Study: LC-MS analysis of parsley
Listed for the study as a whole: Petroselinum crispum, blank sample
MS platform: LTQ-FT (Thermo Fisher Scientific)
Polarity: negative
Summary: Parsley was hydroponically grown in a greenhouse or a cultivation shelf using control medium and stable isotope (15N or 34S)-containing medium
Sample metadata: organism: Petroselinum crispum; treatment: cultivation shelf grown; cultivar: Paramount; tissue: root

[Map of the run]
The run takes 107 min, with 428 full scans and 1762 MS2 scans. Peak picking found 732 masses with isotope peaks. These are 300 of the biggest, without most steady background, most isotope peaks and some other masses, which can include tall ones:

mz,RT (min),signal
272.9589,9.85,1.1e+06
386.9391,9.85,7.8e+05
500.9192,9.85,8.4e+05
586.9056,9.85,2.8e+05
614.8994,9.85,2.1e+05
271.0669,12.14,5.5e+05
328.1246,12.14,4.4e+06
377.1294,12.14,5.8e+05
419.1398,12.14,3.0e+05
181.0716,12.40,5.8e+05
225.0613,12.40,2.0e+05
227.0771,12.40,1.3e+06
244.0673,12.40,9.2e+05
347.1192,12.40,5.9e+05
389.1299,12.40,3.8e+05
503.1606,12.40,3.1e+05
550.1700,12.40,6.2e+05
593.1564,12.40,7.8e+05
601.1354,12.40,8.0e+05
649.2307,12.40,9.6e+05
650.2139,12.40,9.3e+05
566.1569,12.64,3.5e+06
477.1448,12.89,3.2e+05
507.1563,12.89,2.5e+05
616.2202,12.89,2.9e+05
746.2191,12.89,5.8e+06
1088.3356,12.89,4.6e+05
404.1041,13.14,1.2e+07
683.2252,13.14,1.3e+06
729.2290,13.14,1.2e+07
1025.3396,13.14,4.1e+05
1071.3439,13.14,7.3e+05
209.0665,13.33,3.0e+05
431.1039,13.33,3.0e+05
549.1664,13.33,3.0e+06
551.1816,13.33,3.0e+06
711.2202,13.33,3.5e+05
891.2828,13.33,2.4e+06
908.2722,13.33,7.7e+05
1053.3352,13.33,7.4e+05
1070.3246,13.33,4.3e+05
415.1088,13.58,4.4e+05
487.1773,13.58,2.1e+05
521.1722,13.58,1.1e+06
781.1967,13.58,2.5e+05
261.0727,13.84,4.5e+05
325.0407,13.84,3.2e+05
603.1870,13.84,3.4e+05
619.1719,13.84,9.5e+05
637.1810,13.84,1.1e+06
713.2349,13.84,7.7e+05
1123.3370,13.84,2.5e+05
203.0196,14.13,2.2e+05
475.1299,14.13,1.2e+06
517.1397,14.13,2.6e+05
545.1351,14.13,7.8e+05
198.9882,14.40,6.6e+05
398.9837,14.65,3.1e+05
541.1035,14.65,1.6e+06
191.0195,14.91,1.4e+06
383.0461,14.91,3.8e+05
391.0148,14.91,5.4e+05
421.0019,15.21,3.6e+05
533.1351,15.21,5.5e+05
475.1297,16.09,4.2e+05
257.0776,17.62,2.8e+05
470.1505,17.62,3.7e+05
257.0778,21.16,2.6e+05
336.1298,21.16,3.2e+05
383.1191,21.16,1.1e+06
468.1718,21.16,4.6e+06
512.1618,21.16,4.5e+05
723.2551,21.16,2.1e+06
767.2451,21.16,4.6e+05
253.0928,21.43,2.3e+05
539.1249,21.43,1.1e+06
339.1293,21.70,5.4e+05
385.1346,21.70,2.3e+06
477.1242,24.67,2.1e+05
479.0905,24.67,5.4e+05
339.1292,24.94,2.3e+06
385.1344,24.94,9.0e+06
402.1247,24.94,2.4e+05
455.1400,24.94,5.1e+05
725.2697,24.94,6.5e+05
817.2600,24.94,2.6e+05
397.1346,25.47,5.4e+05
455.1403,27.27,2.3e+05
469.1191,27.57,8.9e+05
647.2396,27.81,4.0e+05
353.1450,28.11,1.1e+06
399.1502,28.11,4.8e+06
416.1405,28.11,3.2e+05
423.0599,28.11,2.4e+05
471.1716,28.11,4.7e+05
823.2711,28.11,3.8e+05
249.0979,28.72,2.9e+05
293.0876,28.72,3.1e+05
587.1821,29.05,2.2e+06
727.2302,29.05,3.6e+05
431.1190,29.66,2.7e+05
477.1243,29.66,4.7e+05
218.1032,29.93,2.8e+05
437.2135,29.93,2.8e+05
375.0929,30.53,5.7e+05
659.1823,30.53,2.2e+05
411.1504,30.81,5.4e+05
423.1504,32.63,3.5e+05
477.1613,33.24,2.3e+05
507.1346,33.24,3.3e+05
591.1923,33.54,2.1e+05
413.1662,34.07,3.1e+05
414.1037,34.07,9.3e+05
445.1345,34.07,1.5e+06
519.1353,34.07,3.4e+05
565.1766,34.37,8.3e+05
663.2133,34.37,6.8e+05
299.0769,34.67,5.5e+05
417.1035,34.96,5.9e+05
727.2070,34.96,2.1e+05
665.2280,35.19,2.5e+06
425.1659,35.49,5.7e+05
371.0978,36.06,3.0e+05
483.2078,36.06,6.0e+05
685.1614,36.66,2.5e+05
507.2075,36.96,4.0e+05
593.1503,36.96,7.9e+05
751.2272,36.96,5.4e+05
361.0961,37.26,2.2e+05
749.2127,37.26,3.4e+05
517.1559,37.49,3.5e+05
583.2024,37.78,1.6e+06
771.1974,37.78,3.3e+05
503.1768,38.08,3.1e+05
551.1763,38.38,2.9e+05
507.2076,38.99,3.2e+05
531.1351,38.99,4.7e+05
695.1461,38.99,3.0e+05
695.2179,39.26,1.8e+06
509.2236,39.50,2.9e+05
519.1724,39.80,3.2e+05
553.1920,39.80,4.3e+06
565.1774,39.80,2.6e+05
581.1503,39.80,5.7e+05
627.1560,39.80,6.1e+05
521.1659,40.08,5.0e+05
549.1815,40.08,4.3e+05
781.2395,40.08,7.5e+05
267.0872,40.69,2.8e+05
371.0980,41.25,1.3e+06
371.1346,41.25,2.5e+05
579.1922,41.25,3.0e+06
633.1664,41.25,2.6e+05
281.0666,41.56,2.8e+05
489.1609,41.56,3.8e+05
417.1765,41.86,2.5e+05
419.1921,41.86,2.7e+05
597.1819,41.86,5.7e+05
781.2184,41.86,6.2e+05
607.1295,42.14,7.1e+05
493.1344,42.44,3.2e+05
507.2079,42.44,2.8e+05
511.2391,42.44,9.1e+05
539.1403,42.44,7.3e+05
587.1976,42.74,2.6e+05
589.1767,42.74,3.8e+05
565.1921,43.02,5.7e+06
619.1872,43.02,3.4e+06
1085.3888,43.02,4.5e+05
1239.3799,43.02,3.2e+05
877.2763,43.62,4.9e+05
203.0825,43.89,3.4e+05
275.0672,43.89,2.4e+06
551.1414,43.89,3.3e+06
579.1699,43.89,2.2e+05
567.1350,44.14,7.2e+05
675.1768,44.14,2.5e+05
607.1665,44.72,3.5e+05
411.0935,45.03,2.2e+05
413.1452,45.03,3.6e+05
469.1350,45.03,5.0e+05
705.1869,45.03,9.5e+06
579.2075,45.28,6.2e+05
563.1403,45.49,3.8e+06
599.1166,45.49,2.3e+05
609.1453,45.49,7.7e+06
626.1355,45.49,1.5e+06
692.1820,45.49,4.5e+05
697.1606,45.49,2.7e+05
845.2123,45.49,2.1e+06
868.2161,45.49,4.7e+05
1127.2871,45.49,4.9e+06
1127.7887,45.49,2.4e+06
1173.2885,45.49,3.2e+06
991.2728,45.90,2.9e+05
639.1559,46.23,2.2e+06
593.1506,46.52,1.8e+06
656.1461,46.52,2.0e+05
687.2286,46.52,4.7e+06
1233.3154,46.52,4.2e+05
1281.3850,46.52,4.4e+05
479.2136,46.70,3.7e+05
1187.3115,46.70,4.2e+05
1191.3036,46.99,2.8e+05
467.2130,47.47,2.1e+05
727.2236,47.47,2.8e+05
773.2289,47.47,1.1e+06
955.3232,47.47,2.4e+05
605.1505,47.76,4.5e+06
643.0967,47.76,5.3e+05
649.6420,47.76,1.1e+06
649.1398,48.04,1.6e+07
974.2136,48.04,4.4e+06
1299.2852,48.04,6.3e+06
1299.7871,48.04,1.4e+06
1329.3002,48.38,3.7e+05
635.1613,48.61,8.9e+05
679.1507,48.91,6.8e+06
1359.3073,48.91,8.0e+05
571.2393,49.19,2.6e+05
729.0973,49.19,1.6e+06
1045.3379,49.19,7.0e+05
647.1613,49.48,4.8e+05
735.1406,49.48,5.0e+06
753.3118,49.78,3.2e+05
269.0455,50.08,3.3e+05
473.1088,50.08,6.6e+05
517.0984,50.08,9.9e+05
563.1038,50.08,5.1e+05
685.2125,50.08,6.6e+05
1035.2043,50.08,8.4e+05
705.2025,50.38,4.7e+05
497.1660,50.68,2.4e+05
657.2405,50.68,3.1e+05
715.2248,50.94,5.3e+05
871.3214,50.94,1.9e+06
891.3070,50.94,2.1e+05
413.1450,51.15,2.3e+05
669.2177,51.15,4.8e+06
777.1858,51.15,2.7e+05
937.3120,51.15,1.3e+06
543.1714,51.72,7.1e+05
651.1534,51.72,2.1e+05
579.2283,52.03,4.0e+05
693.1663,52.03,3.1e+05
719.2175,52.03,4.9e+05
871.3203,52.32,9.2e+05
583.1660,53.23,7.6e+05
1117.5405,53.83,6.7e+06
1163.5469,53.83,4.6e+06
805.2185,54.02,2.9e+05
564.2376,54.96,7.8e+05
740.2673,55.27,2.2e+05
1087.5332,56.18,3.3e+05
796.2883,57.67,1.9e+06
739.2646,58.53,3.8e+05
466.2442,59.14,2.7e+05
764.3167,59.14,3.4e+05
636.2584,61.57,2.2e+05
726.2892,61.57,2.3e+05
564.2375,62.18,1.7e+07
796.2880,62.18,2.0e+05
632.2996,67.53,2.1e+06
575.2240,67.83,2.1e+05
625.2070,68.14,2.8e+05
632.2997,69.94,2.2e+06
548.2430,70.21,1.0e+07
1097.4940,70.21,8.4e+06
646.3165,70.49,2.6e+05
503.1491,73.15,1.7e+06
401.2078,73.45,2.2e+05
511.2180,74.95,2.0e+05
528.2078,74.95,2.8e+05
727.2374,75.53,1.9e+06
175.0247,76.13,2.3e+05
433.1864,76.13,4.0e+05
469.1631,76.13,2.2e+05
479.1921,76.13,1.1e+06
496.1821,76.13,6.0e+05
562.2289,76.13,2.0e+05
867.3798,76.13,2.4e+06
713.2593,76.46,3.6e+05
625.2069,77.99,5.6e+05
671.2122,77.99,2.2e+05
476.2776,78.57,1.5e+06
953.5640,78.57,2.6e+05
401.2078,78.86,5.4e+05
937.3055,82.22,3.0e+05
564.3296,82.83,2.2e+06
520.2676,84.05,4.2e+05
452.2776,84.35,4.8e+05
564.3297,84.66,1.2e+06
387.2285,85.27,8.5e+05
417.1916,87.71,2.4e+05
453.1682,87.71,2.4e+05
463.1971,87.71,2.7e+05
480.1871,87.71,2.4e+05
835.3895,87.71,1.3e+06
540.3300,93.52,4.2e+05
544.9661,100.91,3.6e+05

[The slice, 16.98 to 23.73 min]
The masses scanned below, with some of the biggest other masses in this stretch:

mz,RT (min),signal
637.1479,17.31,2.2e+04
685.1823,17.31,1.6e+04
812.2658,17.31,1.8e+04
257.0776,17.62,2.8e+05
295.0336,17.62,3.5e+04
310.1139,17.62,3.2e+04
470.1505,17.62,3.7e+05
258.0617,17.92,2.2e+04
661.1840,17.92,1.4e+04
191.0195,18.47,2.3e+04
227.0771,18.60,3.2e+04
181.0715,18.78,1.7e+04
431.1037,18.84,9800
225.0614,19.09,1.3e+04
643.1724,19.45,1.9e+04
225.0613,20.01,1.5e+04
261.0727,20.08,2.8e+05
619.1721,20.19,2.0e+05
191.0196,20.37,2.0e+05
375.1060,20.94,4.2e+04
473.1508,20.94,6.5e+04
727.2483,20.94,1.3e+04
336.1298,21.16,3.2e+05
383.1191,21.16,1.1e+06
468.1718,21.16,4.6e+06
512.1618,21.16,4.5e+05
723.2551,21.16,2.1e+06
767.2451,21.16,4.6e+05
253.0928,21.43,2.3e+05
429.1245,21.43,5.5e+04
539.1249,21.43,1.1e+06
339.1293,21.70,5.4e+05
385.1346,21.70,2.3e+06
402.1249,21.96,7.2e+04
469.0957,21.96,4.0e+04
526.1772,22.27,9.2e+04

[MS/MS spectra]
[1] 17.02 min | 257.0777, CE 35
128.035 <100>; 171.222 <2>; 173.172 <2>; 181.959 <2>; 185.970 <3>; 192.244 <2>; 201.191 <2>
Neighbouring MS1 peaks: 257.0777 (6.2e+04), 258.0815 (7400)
Ion formula probably C10H13N2O6-.
Fragment ions: m/z 128.035 C5H6NO3-

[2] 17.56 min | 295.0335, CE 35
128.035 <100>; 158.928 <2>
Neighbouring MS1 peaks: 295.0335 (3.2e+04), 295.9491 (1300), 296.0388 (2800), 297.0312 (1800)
Tentative formulas, best first: C8H12N2O8P- 0.61. If right, neutral C8H13N2O8P, [M-H]-.

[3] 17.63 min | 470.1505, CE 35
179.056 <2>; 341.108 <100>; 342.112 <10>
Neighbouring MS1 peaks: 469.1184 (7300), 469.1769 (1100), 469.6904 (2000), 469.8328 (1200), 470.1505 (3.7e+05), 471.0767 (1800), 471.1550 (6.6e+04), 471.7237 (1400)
Ion formula probably C17H28NO14-.
Fragment ions: m/z 341.108 C12H21O11-

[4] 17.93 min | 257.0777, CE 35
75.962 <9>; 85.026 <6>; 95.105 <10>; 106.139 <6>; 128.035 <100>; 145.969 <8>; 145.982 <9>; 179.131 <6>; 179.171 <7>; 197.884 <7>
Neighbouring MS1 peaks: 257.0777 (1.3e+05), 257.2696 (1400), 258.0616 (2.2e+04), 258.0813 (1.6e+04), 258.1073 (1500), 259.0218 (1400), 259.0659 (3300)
Ion formula probably C10H13N2O6-.
Fragment ions: m/z 128.035 C5H6NO3-

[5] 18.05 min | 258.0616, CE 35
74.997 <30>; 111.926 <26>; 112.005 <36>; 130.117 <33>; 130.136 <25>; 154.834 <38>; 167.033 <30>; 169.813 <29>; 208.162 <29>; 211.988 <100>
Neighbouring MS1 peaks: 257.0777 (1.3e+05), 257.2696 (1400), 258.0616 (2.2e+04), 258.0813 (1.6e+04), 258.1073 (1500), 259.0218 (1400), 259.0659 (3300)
Mass differences fit C6H10O4 to 112.005.

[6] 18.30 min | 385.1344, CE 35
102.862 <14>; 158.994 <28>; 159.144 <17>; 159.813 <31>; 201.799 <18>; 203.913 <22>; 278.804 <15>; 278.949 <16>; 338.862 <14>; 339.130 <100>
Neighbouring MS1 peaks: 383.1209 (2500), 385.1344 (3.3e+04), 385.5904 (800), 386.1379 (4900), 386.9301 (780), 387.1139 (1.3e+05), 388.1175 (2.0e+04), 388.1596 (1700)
Ion formula probably C14H25O12-. Some main peaks are unassigned, so the spectrum may be mixed.

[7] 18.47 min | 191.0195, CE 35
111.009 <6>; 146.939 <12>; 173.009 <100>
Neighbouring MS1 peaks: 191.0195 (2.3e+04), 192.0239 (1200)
Ion formula C6H7O7-; adduct and structure open.
Fragment ions: m/z 111.009 C5H3O3-; m/z 173.009 C6H5O6-
Structure candidates for C6H8O7 [M-H]-, most likely first: Citric acid, O=C(O)CC(O)(CC(=O)O)C(=O)O: 0.07; Isocitric acid, O=C(O)CC(C(=O)O)C(O)C(=O)O: 0.07; Glucaro-1,4-lactone, O=C1OC(C(O)C(=O)O)C(O)C1O: 0.06; something else: 0.80

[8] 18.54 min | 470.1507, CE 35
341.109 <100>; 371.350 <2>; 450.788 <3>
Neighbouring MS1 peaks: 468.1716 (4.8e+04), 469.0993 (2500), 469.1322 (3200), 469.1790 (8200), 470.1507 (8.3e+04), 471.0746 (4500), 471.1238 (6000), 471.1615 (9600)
Ion formula probably C17H28NO14-.
Fragment ions: m/z 341.109 C12H21O11-

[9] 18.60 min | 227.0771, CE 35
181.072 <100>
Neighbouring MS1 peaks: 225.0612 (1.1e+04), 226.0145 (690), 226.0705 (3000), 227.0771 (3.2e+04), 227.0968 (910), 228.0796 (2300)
Ion formula probably C7H15O8-. A better scan would help confirm this.
Fragment ions: m/z 181.072 C6H13O6-

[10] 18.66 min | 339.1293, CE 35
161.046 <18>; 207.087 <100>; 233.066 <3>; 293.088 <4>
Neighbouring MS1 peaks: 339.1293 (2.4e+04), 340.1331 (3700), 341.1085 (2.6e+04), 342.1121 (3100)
This mass peaks at the same time as that of scan 6, whose fragments include this mass, so it may be a piece formed before the scan. Without that clue: Ion formula C13H23O10-; adduct and structure open. Class: Organooxygen compounds.
Fragment ions: m/z 161.046 C6H9O5-; m/z 207.087 C8H15O6-

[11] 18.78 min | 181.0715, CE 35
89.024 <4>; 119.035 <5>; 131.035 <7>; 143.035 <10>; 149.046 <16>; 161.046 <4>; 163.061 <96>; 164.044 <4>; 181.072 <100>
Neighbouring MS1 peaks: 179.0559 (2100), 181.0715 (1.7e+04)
[M-H]- of C6H14O6; probably Mannitol, OCC(O)C(O)C(O)C(O)CO or a near isomer. Class: Organooxygen compounds.
Fragment ions: m/z 119.035 C4H7O4-; m/z 131.035 C5H7O4-; m/z 149.046 C5H9O5-; m/z 163.061 C6H11O5-; m/z 181.072 C6H13O6- precursor

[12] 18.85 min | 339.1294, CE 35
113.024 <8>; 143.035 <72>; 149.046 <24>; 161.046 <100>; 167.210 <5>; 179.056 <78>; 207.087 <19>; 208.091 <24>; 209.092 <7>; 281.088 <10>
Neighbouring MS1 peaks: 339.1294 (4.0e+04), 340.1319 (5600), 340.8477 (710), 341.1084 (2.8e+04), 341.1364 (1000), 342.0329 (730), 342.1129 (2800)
This mass peaks at the same time as that of scan 6, whose fragments include this mass, so it may be a piece formed before the scan. Going by this scan only: Ion formula probably C13H23O10-.
Fragment ions: m/z 113.024 C5H5O3-; m/z 143.035 C6H7O4-; m/z 149.046 C5H9O5-; m/z 161.046 C6H9O5-; m/z 179.056 C6H11O6-; m/z 207.087 C8H15O6-; m/z 281.088 C10H17O9-

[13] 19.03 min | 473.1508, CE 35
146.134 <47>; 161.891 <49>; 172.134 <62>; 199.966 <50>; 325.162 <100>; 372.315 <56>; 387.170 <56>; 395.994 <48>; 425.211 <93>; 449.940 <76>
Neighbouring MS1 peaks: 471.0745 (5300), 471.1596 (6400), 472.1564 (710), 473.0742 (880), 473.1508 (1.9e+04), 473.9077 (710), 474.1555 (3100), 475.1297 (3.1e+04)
Ion formula probably C17H29O15-. A better scan would help confirm this. Some main peaks are unassigned, so the spectrum may be mixed.

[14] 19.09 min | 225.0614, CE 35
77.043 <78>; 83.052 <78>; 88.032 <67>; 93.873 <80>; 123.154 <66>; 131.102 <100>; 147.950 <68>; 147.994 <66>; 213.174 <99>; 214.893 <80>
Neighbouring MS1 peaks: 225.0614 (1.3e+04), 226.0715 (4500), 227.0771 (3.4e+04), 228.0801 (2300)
Ion formula probably C7H13O8-. A better scan would help confirm this. Some main peaks are unassigned, so the spectrum may be mixed.

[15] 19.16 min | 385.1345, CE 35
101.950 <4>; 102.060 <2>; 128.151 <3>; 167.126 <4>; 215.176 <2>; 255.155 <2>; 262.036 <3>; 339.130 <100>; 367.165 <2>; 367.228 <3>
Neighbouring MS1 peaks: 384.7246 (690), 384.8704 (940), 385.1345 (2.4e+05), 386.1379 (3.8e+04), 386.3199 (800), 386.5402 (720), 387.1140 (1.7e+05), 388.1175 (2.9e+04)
Ion formula probably C14H25O12-.
Fragment ions: m/z 339.130 C13H23O10-

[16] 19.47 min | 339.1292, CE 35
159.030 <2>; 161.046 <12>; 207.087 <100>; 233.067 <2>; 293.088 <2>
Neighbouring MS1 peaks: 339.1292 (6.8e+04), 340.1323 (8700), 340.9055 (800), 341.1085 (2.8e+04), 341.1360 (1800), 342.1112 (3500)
This mass peaks at the same time as that of scan 6, whose fragments include this mass, so it may be a piece broken off in the ion source. Going by this scan only: Ion formula C13H23O10-; adduct and structure open. Class: Organooxygen compounds.
Fragment ions: m/z 161.046 C6H9O5-; m/z 207.087 C8H15O6-

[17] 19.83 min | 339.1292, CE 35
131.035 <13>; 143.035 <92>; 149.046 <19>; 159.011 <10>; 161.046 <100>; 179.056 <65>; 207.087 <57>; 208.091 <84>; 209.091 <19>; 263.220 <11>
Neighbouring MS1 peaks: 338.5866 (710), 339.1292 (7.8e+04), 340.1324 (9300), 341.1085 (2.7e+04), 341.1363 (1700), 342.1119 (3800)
This mass peaks at the same time as that of scan 6, whose fragments include this mass, so it may be a piece formed before the scan. Going by this scan only: Mass differences fit C5H8O4 to 207.087.

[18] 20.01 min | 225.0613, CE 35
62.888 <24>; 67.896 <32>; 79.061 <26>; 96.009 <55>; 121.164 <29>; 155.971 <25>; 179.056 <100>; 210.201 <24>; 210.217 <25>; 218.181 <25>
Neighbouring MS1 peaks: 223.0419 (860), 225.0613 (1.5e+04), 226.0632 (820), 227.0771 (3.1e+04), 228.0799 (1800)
Ion formula C7H13O8-; adduct and structure open. Some main peaks are unassigned, so the spectrum may be mixed.

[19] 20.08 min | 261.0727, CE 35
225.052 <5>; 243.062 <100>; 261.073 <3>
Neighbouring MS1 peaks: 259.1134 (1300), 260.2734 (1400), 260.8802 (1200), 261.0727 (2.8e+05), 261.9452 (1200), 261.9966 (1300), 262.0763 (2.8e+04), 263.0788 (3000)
Ion formula C9H13N2O7-; adduct and structure open.
Fragment ions: m/z 225.052 C9H9N2O5-; m/z 243.062 C9H11N2O6-; m/z 261.073 C9H13N2O7- precursor
Structure candidates for C9H14N2O7 [M-H]-, most likely first: NC(CCC(=O)O)C(=O)NC(CC(=O)O)C(=O)O: 0.05; Asp-Glu, NC(CC(=O)O)C(=O)NC(CCC(=O)O)C(=O)O: 0.05; Glutamylaspartate, NC(CCC(=O)NC(CC(=O)O)C(=O)O)C(=O)O: 0.05; something else: 0.85

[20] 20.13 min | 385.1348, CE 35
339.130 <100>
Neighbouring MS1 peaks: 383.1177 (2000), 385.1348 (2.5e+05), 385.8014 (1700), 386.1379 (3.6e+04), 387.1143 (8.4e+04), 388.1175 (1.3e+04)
Ion formula C14H25O12-; adduct and structure open.
Fragment ions: m/z 339.130 C13H23O10-

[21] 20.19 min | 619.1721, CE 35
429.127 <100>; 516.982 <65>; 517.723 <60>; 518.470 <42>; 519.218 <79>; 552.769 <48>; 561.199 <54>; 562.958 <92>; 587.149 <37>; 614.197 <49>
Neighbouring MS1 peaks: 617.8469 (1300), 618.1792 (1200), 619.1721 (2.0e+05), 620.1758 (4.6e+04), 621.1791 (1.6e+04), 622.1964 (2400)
Ion formula probably C22H35O20-. Some main peaks are unassigned, so the spectrum may be mixed.

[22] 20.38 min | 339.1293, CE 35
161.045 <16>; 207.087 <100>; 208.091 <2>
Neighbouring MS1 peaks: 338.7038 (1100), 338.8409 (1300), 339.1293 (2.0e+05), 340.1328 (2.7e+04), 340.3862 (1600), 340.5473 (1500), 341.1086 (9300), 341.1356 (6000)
This mass peaks at the same time as that of scan 6, whose fragments include this mass, so it may be a piece formed before the scan. From this scan alone: Ion formula C13H23O10-; adduct and structure open.
Fragment ions: m/z 161.045 C6H9O5-; m/z 207.087 C8H15O6-

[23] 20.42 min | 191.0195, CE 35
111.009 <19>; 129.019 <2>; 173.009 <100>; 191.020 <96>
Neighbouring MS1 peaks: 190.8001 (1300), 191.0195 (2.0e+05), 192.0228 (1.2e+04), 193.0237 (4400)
Tentatively Citric acid, O=C(O)CC(O)(CC(=O)O)C(=O)O or a related isomer (C6H8O7, [M-H]-).
Fragment ions: m/z 111.009 C5H3O3-; m/z 173.009 C6H5O6-; m/z 191.020 C6H7O7- precursor
Structure candidates for C6H8O7 [M-H]-, most likely first: Citric acid, O=C(O)CC(O)(CC(=O)O)C(=O)O: 0.30; 2-(dioxiran-3-ylmethyl)-2-hydroxybutanedioic acid, O=C(O)CC(O)(CC1OO1)C(=O)O: 0.07; 1-hydroxypropane-1,1,3-tricarboxylic acid, O=C(O)CCC(O)(C(=O)O)C(=O)O: 0.04; 2-[(3R)-3,5,5-trihydroxy-2-oxooxolan-3-yl]acetic acid, O=C(O)CC1(O)CC(O)(O)OC1=O: 0.03; something else: 0.56

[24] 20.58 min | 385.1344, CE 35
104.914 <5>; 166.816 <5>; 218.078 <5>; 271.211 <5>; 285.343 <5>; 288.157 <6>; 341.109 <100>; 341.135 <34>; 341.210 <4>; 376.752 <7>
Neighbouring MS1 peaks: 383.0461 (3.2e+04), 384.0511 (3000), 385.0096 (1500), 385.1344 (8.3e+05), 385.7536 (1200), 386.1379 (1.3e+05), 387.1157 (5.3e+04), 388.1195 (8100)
Ion formula probably C14H25O12-. Class: Organooxygen compounds. Another ion of the same compound would help confirm this.
Fragment ions: m/z 341.109 C12H21O11-

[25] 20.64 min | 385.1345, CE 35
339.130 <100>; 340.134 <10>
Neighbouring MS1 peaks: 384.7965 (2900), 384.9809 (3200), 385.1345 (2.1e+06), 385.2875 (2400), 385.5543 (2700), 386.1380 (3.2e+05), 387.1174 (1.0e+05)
Ion formula C14H25O12-; adduct and structure open. Class: Organooxygen compounds. Another ion of the same compound would help confirm this.
Fragment ions: m/z 339.130 C13H23O10-

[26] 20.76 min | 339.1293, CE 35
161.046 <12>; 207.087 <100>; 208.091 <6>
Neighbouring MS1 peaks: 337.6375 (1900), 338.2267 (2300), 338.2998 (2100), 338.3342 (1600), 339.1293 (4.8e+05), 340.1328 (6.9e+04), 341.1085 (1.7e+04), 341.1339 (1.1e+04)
This mass peaks at the same time as that of scan 6, whose fragments include this mass, so it may be a piece formed before the scan. Going by this scan only: Ion formula C13H23O10-; adduct and structure open. Class: Organooxygen compounds.
Fragment ions: m/z 161.046 C6H9O5-; m/z 207.087 C8H15O6-

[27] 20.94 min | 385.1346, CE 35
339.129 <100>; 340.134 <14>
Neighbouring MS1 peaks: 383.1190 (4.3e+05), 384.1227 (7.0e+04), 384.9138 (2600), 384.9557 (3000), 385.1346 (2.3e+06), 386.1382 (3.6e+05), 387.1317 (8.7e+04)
Ion formula probably C14H25O12-. Another ion of the same compound would help confirm this.
Fragment ions: m/z 339.129 C13H23O10-

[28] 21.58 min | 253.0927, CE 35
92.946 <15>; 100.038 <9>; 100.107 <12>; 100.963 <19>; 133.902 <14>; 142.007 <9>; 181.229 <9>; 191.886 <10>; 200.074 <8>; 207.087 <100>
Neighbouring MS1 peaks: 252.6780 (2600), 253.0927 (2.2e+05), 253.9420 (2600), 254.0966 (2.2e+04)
Ion formula probably C9H17O8-.
Fragment ions: m/z 207.087 C8H15O6-

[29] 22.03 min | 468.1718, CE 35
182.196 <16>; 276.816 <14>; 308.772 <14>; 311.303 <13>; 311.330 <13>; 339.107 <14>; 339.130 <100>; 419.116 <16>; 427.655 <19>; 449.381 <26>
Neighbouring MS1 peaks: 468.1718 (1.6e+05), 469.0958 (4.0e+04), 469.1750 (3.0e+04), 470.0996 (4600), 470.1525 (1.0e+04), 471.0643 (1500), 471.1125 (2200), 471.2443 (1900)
Ion formula probably C18H30NO13-. Some main peaks are unassigned, so the spectrum may be mixed.

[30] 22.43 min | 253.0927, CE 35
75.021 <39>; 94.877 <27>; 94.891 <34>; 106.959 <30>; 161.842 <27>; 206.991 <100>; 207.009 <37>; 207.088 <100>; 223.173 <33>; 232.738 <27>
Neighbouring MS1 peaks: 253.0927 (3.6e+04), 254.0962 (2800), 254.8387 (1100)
Ion formula probably C9H17O8-. Some main peaks are unassigned, so the spectrum may be mixed.

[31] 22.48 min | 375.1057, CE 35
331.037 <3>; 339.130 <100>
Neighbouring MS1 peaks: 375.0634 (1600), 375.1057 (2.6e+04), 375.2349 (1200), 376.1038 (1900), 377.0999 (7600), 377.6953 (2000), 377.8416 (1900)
Mass differences fit HCl to 339.130. Tentative formulas, best first: C18H20ClN4OS- 0.09.

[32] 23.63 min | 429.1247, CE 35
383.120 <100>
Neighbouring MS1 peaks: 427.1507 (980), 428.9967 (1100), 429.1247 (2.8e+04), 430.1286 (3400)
Ion formula probably C15H25O14-.
Fragment ions: m/z 383.120 C14H23O12-

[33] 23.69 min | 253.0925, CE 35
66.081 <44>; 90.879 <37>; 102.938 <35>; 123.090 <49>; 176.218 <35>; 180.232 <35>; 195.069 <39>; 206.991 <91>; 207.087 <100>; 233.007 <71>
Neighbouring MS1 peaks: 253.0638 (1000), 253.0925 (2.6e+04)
Ion formula probably C9H17O8-. Some main peaks are unassigned, so the spectrum may be mixed.

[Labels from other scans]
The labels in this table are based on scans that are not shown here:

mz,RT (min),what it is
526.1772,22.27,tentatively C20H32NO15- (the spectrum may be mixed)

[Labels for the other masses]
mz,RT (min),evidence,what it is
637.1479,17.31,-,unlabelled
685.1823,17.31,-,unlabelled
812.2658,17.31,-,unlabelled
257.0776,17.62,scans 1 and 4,tentatively C10H13N2O6-
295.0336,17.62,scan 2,unlabelled
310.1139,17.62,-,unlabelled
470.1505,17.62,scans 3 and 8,tentatively C17H28NO14-
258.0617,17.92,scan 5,unlabelled
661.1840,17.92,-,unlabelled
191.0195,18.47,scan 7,C6H7O7-
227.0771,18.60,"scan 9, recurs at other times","tentatively C7H15O8- (perhaps background, or a peak's tail)"
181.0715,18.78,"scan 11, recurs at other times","likely Mannitol or an isomer, C6H14O6 [M-H]- (perhaps background, or a peak's tail)"
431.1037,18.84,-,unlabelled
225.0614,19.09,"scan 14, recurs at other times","tentatively C7H13O8- (the spectrum may be mixed) (perhaps background, or a peak's tail)"
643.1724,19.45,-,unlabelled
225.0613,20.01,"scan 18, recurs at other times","probably C7H13O8- (the spectrum may be mixed) (perhaps background, or a peak's tail)"
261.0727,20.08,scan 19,C9H13N2O7-
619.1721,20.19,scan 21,tentatively C22H35O20- (the spectrum may be mixed)
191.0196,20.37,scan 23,"tentatively Citric acid or an isomer, C6H8O7 [M-H]-"
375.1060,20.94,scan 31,unlabelled
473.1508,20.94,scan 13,tentatively C17H29O15- (the spectrum may be mixed)
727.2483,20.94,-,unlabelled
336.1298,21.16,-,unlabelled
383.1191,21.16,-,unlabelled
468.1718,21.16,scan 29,tentatively C18H30NO13- (the spectrum may be mixed)
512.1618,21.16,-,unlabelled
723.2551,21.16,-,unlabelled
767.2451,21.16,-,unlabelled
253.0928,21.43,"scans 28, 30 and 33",tentatively C9H17O8-
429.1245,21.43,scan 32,tentatively C15H25O14-
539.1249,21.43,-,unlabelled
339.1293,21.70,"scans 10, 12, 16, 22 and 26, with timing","C13H23O10-, probably an in-source fragment of the molecule that gives 385.1346 (tentatively C14H25O12-)"
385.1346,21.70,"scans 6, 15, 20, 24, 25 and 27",tentatively C14H25O12- (the spectrum may be mixed)
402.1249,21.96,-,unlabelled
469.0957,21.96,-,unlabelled